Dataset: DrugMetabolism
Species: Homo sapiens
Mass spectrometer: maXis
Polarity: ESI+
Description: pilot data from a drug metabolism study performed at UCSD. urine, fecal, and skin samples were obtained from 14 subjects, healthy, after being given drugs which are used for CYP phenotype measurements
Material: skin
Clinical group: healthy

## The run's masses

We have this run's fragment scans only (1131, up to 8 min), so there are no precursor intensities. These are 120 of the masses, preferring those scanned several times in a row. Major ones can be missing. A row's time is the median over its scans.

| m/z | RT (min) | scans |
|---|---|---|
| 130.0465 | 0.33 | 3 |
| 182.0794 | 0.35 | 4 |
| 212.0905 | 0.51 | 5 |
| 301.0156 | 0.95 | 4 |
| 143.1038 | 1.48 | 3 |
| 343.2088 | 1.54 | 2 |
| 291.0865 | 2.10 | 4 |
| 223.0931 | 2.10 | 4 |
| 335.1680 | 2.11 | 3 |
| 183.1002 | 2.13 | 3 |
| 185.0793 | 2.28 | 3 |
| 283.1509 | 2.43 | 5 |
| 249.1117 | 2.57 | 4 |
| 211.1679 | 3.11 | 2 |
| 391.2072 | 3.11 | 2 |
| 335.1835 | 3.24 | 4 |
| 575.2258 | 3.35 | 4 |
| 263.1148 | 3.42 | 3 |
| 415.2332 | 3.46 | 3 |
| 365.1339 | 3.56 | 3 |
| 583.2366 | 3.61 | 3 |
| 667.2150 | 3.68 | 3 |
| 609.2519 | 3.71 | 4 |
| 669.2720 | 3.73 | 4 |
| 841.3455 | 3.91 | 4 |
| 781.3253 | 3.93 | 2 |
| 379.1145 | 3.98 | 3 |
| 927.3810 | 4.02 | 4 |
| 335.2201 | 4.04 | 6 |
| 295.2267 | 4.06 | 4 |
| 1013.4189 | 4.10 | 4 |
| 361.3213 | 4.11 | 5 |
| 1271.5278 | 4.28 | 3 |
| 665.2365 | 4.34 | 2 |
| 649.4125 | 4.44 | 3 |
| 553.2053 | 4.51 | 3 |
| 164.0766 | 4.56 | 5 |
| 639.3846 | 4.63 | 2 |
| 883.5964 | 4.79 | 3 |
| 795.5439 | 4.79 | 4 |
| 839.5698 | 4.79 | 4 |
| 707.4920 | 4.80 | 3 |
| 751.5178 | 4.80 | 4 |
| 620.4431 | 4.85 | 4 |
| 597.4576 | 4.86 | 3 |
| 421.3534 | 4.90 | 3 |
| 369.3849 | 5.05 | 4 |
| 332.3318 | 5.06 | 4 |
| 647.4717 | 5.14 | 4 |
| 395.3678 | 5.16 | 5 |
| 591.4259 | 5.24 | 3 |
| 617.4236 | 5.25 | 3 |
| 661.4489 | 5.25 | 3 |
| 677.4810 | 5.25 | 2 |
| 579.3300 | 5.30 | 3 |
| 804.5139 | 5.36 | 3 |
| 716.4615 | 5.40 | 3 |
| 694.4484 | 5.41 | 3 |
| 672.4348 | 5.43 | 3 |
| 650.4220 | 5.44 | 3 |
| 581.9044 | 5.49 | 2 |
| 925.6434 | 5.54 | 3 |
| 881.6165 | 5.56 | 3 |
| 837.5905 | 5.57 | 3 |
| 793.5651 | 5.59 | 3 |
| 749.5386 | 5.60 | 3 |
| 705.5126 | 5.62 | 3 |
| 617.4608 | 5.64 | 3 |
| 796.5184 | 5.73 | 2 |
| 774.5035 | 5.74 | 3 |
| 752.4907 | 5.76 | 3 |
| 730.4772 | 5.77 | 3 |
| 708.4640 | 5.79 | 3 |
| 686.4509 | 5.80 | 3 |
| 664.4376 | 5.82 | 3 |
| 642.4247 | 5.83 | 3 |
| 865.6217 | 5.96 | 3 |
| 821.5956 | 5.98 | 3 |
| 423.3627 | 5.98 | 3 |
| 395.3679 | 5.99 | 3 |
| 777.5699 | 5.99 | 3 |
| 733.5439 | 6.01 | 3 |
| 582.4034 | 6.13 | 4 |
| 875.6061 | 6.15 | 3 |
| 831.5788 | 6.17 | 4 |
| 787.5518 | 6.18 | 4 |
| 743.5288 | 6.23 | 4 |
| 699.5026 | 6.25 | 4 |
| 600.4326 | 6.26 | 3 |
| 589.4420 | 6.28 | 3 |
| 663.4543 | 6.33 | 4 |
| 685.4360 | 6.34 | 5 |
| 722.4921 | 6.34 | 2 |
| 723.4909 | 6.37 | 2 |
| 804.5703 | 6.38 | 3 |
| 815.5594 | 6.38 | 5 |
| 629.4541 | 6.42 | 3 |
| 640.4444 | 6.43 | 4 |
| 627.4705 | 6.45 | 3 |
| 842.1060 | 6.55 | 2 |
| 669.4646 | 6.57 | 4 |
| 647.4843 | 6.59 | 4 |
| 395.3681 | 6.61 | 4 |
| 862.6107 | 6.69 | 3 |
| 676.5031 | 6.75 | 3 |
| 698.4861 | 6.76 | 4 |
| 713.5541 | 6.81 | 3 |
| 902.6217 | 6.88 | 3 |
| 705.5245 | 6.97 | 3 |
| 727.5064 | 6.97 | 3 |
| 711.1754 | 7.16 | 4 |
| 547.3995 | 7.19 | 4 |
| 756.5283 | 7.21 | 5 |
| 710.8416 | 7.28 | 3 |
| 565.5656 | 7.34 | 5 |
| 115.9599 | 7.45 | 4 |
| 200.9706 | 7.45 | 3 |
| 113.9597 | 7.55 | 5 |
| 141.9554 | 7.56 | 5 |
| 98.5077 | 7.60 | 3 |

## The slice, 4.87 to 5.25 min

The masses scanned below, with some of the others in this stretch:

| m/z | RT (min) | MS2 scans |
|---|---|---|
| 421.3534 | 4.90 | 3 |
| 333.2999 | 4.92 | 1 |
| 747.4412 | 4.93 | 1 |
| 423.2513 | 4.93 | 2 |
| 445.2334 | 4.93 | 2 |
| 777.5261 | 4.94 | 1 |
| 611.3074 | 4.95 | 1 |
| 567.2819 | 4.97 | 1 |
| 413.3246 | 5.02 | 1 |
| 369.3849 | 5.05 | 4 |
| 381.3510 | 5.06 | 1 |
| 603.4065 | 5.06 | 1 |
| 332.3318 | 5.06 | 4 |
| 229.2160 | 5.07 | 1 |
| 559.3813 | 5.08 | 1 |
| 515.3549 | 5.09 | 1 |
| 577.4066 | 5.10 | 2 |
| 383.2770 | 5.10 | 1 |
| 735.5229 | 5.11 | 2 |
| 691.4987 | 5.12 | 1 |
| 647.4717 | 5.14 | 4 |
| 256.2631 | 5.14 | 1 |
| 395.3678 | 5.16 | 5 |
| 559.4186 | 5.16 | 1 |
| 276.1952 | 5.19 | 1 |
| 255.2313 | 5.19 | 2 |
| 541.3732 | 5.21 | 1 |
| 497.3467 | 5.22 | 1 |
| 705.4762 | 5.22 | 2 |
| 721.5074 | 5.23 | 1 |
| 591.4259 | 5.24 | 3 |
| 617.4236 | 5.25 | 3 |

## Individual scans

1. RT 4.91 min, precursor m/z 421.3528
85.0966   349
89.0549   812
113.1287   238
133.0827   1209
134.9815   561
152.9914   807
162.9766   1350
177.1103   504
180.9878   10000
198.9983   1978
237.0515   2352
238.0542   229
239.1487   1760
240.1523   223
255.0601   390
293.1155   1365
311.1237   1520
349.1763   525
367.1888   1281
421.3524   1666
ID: The ion is C23H49O6+. A better scan would help confirm this. Some main peaks are unassigned, so the spectrum may be mixed.

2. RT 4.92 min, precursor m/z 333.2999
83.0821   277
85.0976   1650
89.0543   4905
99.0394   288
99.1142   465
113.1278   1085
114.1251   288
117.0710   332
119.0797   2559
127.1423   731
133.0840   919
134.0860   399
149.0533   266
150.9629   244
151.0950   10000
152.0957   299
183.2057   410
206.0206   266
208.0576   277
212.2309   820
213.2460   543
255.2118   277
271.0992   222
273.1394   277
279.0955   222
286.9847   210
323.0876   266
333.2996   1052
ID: Best ion formula, uncertain: C19H41O4+. A better scan would help confirm this.

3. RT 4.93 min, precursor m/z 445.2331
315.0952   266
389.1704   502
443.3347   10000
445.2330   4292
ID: Best ion formula, uncertain: C20H39NaO7P+. Some main peaks are unassigned, so the spectrum may be mixed.

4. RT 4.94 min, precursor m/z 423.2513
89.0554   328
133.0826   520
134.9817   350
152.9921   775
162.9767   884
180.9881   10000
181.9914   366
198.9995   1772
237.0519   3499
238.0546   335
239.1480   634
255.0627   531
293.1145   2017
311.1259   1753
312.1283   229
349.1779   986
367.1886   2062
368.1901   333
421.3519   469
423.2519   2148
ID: Likely dibutyl 2-dibutoxyphosphorylbutanedioate, CCCCOC(=O)CC(C(=O)OCCCC)P(=O)(OCCCC)OCCCC (C20H39O7P, [M+H]+). Estimated probability 0.76.
Peaks:
m/z 423.2519 C20H40O7P+ precursor
m/z 367.1886 C16H32O7P+ loss of C4H8
m/z 349.1779 C16H30O6P+ loss of C4H10O
m/z 311.1259 C12H24O7P+
m/z 293.1145 C12H22O6P+
m/z 255.0627 C8H16O7P+
m/z 237.0519 C8H14O6P+
m/z 198.9995 C4H8O7P+
m/z 180.9881 C4H6O6P+
m/z 162.9767 C4H4O5P+
Ranked candidates for C20H39O7P [M+H]+:
dibutyl 2-dibutoxyphosphorylbutanedioate, CCCCOC(=O)CC(C(=O)OCCCC)P(=O)(OCCCC)OCCCC: 0.76
not listed: 0.24

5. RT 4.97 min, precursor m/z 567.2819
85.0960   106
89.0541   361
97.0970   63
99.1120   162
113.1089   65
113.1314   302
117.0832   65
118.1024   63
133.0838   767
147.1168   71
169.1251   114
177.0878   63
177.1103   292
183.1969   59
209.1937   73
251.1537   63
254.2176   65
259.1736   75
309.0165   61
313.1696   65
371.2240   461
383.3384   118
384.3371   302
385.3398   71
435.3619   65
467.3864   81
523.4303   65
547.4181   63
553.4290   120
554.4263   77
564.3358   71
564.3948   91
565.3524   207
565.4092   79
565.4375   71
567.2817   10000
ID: Low-mass fragments fit 147.1168 C11H15+, 113.1314 C8H17+.

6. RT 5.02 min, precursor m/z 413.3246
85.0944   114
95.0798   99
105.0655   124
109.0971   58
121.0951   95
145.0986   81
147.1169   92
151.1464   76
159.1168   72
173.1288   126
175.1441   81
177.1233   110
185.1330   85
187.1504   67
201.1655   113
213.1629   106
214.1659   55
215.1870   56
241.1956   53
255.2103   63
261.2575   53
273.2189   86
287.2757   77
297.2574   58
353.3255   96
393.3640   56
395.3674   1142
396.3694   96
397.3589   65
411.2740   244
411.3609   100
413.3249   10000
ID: Best ion formula, uncertain: C22H46NaO5+. Another ion of the same compound would help confirm this.

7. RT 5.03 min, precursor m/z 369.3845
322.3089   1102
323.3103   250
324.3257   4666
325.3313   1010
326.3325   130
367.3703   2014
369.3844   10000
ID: [M+H]+ of C23H48N2O; a weak lead is Stearamidopropyl dimethylamine, CCCCCCCCCCCCCCCCCC(=O)NCCCN(C)C or something close to it. Estimated probability 0.68. Likely class: Fatty Acyls.
Peaks:
m/z 369.3844 C23H49N2O+ precursor
m/z 324.3257 C21H42NO+ loss of C2H7N

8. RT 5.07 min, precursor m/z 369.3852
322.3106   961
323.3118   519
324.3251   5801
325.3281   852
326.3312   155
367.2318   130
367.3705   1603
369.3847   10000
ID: Precursor loses C2H7N to 324.3251. Ranked ion formulas (unconfirmed): C23H49N2O+ 0.22.

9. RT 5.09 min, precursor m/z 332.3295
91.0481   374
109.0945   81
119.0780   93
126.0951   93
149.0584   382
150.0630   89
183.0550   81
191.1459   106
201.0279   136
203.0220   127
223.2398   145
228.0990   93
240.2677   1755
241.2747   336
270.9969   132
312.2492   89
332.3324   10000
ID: Likely Benzyl-dimethyl-tetradecylammonium, CCCCCCCCCCCCCC[N+](C)(C)Cc1ccccc1 or a close isomer (C23H42N, [M]+). Estimated probability 0.77. Likely class: Benzene and substituted derivatives. A better scan would help confirm this.
Peaks:
m/z 332.3324 C23H42N+ precursor
m/z 240.2677 C16H34N+ loss of C7H8
m/z 223.2398 C16H31+
Ranked candidates:
Benzyl-dimethyl-tetradecylammonium, CCCCCCCCCCCCCC[N+](C)(C)Cc1ccccc1 as [M]+: 0.39
N-benzylhexadecan-1-amine, CCCCCCCCCCCCCCCCNCc1ccccc1 as [M+H]+: 0.04
Piptamine(antibiotic), CCCCCCCCCCCCCCCN(C)Cc1ccccc1 as [M+H]+: 0.04
benzyl-dodecyl-diethylazanium, CCCCCCCCCCCC[N+](CC)(CC)Cc1ccccc1 as [M]+: 0.03
not listed: 0.50

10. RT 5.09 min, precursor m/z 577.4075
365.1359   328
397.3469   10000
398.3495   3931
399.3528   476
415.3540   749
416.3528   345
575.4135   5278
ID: Best ion formula, uncertain: C34H57O7+. A better scan would help confirm this. Estimated probability 0.78.
Peaks:
m/z 415.3540 C28H47O2+
m/z 397.3469 C28H45O+
Ranked candidates for C34H56O7 [M+H]+:
CC1CCC2(CC3CC4C5CCC6CC(OC7OC(CO)C(O)C(O)C7O)CCC6(C)C5CCC4(C)C3C2C)OC1: 0.16
CC(C)C(C)CCC(C)C1CCC2C3CC=C4CC(OC5OC(CO)C(O)C(O)C5O)CCC4(C)C3C(=O)CC12C: 0.10
not listed: 0.74

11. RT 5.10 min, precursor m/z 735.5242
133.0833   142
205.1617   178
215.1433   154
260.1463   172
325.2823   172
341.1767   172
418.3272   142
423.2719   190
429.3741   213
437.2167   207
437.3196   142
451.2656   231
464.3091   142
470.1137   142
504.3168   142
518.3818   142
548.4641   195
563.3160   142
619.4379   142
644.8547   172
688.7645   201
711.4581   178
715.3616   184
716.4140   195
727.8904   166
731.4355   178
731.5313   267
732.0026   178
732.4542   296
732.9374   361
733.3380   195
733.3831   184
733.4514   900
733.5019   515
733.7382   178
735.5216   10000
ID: Best ion formula, uncertain: C37H76NaO12+. Another ion of the same compound would help confirm this.

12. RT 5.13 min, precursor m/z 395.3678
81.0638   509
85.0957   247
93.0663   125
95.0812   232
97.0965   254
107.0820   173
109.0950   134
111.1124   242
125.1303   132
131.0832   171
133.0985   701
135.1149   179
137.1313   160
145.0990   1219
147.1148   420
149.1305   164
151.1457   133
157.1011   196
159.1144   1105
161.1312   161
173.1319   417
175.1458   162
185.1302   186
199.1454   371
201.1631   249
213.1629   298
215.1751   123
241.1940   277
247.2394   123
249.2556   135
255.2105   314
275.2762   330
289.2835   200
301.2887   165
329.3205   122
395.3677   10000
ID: Best ion formula, uncertain: C29H47+. Estimated probability 0.80.
Peaks:
m/z 395.3677 C29H47+ precursor
m/z 329.3205 C24H41+ loss of C5H6
m/z 301.2887 C22H37+ loss of C7H10
m/z 255.2105 C19H27+
m/z 249.2556 C18H33+
m/z 247.2394 C18H31+
m/z 241.1940 C18H25+
m/z 213.1629 C16H21+
m/z 201.1631 C15H21+
m/z 199.1454 C15H19+
m/z 185.1302 C14H17+
m/z 175.1458 C13H19+
m/z 173.1319 C13H17+
m/z 161.1312 C12H17+
m/z 157.1011 C12H13+
m/z 149.1305 C11H17+
m/z 147.1148 C11H15+
m/z 145.0990 C11H13+
m/z 137.1313 C10H17+
m/z 135.1149 C10H15+
m/z 131.0832 C10H11+
m/z 125.1303 C9H17+
Ranked candidates:
CCC(CCC(C)C1CCC2C3C=CC4=CC=CCC4(C)C3CCC12C)C(C)C as [M+H]+: 0.07
Ikshusterol, CCC(CCC(C)C1CCC2C3C(O)C=C4CC(O)CCC4(C)C3CCC12C)C(C)C as [M+H-2H2O]+: 0.04
not listed: 0.89

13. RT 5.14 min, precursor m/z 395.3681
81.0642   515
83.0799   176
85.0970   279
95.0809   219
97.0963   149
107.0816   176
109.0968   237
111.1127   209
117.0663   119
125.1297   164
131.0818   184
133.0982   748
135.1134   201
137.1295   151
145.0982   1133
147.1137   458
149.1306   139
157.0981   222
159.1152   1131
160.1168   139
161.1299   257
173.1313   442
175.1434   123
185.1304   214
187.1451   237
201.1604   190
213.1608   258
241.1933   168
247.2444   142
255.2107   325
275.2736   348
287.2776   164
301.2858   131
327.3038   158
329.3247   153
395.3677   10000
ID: Best ion formula, uncertain: C29H47+. A better scan would help confirm this.

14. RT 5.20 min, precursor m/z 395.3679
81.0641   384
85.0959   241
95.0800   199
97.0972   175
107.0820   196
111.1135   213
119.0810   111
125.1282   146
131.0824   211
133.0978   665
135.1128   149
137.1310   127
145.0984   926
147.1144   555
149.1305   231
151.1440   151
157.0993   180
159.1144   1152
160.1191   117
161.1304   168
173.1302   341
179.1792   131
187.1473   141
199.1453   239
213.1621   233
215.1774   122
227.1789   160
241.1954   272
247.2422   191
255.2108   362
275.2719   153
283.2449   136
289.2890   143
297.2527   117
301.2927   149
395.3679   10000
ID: Best ion formula, uncertain: C29H47+. A better scan would help confirm this.

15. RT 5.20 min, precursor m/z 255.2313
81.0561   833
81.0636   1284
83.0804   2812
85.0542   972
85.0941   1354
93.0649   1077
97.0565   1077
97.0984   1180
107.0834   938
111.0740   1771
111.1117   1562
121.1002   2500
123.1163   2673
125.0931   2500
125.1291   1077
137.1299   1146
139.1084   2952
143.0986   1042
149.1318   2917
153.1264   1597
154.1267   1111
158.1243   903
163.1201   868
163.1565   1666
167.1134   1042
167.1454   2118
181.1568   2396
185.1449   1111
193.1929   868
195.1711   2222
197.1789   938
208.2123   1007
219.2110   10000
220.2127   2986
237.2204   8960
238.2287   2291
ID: The ion is C16H31O2+. Some main peaks are unassigned, so the spectrum may be mixed.

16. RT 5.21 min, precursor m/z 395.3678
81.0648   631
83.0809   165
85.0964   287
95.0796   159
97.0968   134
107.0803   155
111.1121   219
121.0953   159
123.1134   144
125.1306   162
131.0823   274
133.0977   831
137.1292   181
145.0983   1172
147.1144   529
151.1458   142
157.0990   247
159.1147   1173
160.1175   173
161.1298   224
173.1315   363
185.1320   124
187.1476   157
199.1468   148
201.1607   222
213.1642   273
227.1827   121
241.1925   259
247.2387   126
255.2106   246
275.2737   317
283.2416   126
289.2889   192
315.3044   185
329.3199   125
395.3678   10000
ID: Best ion formula, uncertain: C29H47+. A better scan would help confirm this.

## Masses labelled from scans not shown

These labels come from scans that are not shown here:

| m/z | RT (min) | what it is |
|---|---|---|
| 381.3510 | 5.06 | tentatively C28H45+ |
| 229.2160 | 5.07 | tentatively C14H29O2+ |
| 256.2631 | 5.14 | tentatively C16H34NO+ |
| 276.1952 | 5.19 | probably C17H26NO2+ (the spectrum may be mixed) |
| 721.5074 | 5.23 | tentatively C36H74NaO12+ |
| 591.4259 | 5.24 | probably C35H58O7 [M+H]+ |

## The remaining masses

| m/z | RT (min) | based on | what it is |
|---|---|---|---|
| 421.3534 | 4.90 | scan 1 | probably C23H49O6+ (the spectrum may be mixed) |
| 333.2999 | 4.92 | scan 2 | tentatively C19H41O4+ |
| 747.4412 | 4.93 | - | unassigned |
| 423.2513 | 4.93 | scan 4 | likely dibutyl 2-dibutoxyphosphorylbutanedioate, C20H39O7P [M+H]+, usually a lab contaminant |
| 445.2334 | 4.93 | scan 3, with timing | probably [M+Na]+ of the molecule that gives 423.2513 (likely dibutyl 2-dibutoxyphosphorylbutanedioate), usually a lab contaminant |
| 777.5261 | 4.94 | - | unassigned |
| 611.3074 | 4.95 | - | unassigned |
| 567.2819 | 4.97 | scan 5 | unassigned |
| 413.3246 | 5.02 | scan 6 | tentatively C22H46NaO5+ |
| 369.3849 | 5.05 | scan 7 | tentatively Stearamidopropyl dimethylamine or an isomer, C23H48N2O [M+H]+, usually a lab contaminant |
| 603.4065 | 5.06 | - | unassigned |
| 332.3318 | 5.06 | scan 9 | likely Benzyl-dimethyl-tetradecylammonium or an isomer, C23H42N [M]+, usually a lab contaminant |
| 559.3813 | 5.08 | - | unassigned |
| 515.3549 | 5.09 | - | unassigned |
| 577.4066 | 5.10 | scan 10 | tentatively C34H57O7+ |
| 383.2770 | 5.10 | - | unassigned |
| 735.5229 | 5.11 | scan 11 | tentatively C37H76NaO12+ |
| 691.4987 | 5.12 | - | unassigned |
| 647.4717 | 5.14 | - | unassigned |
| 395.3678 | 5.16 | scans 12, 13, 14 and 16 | tentatively C29H47+ |
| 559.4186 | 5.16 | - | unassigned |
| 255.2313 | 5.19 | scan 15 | probably C16H31O2+ (the spectrum may be mixed) |
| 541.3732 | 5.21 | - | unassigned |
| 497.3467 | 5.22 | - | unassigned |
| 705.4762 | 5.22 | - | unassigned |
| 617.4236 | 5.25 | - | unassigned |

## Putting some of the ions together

- At 4.93 min, 2 masses probably come from one molecule, likely dibutyl 2-dibutoxyphosphorylbutanedioate (C20H39O7P), usually a lab contaminant: 423.2513 [M+H]+ and 445.2334 [M+Na]+.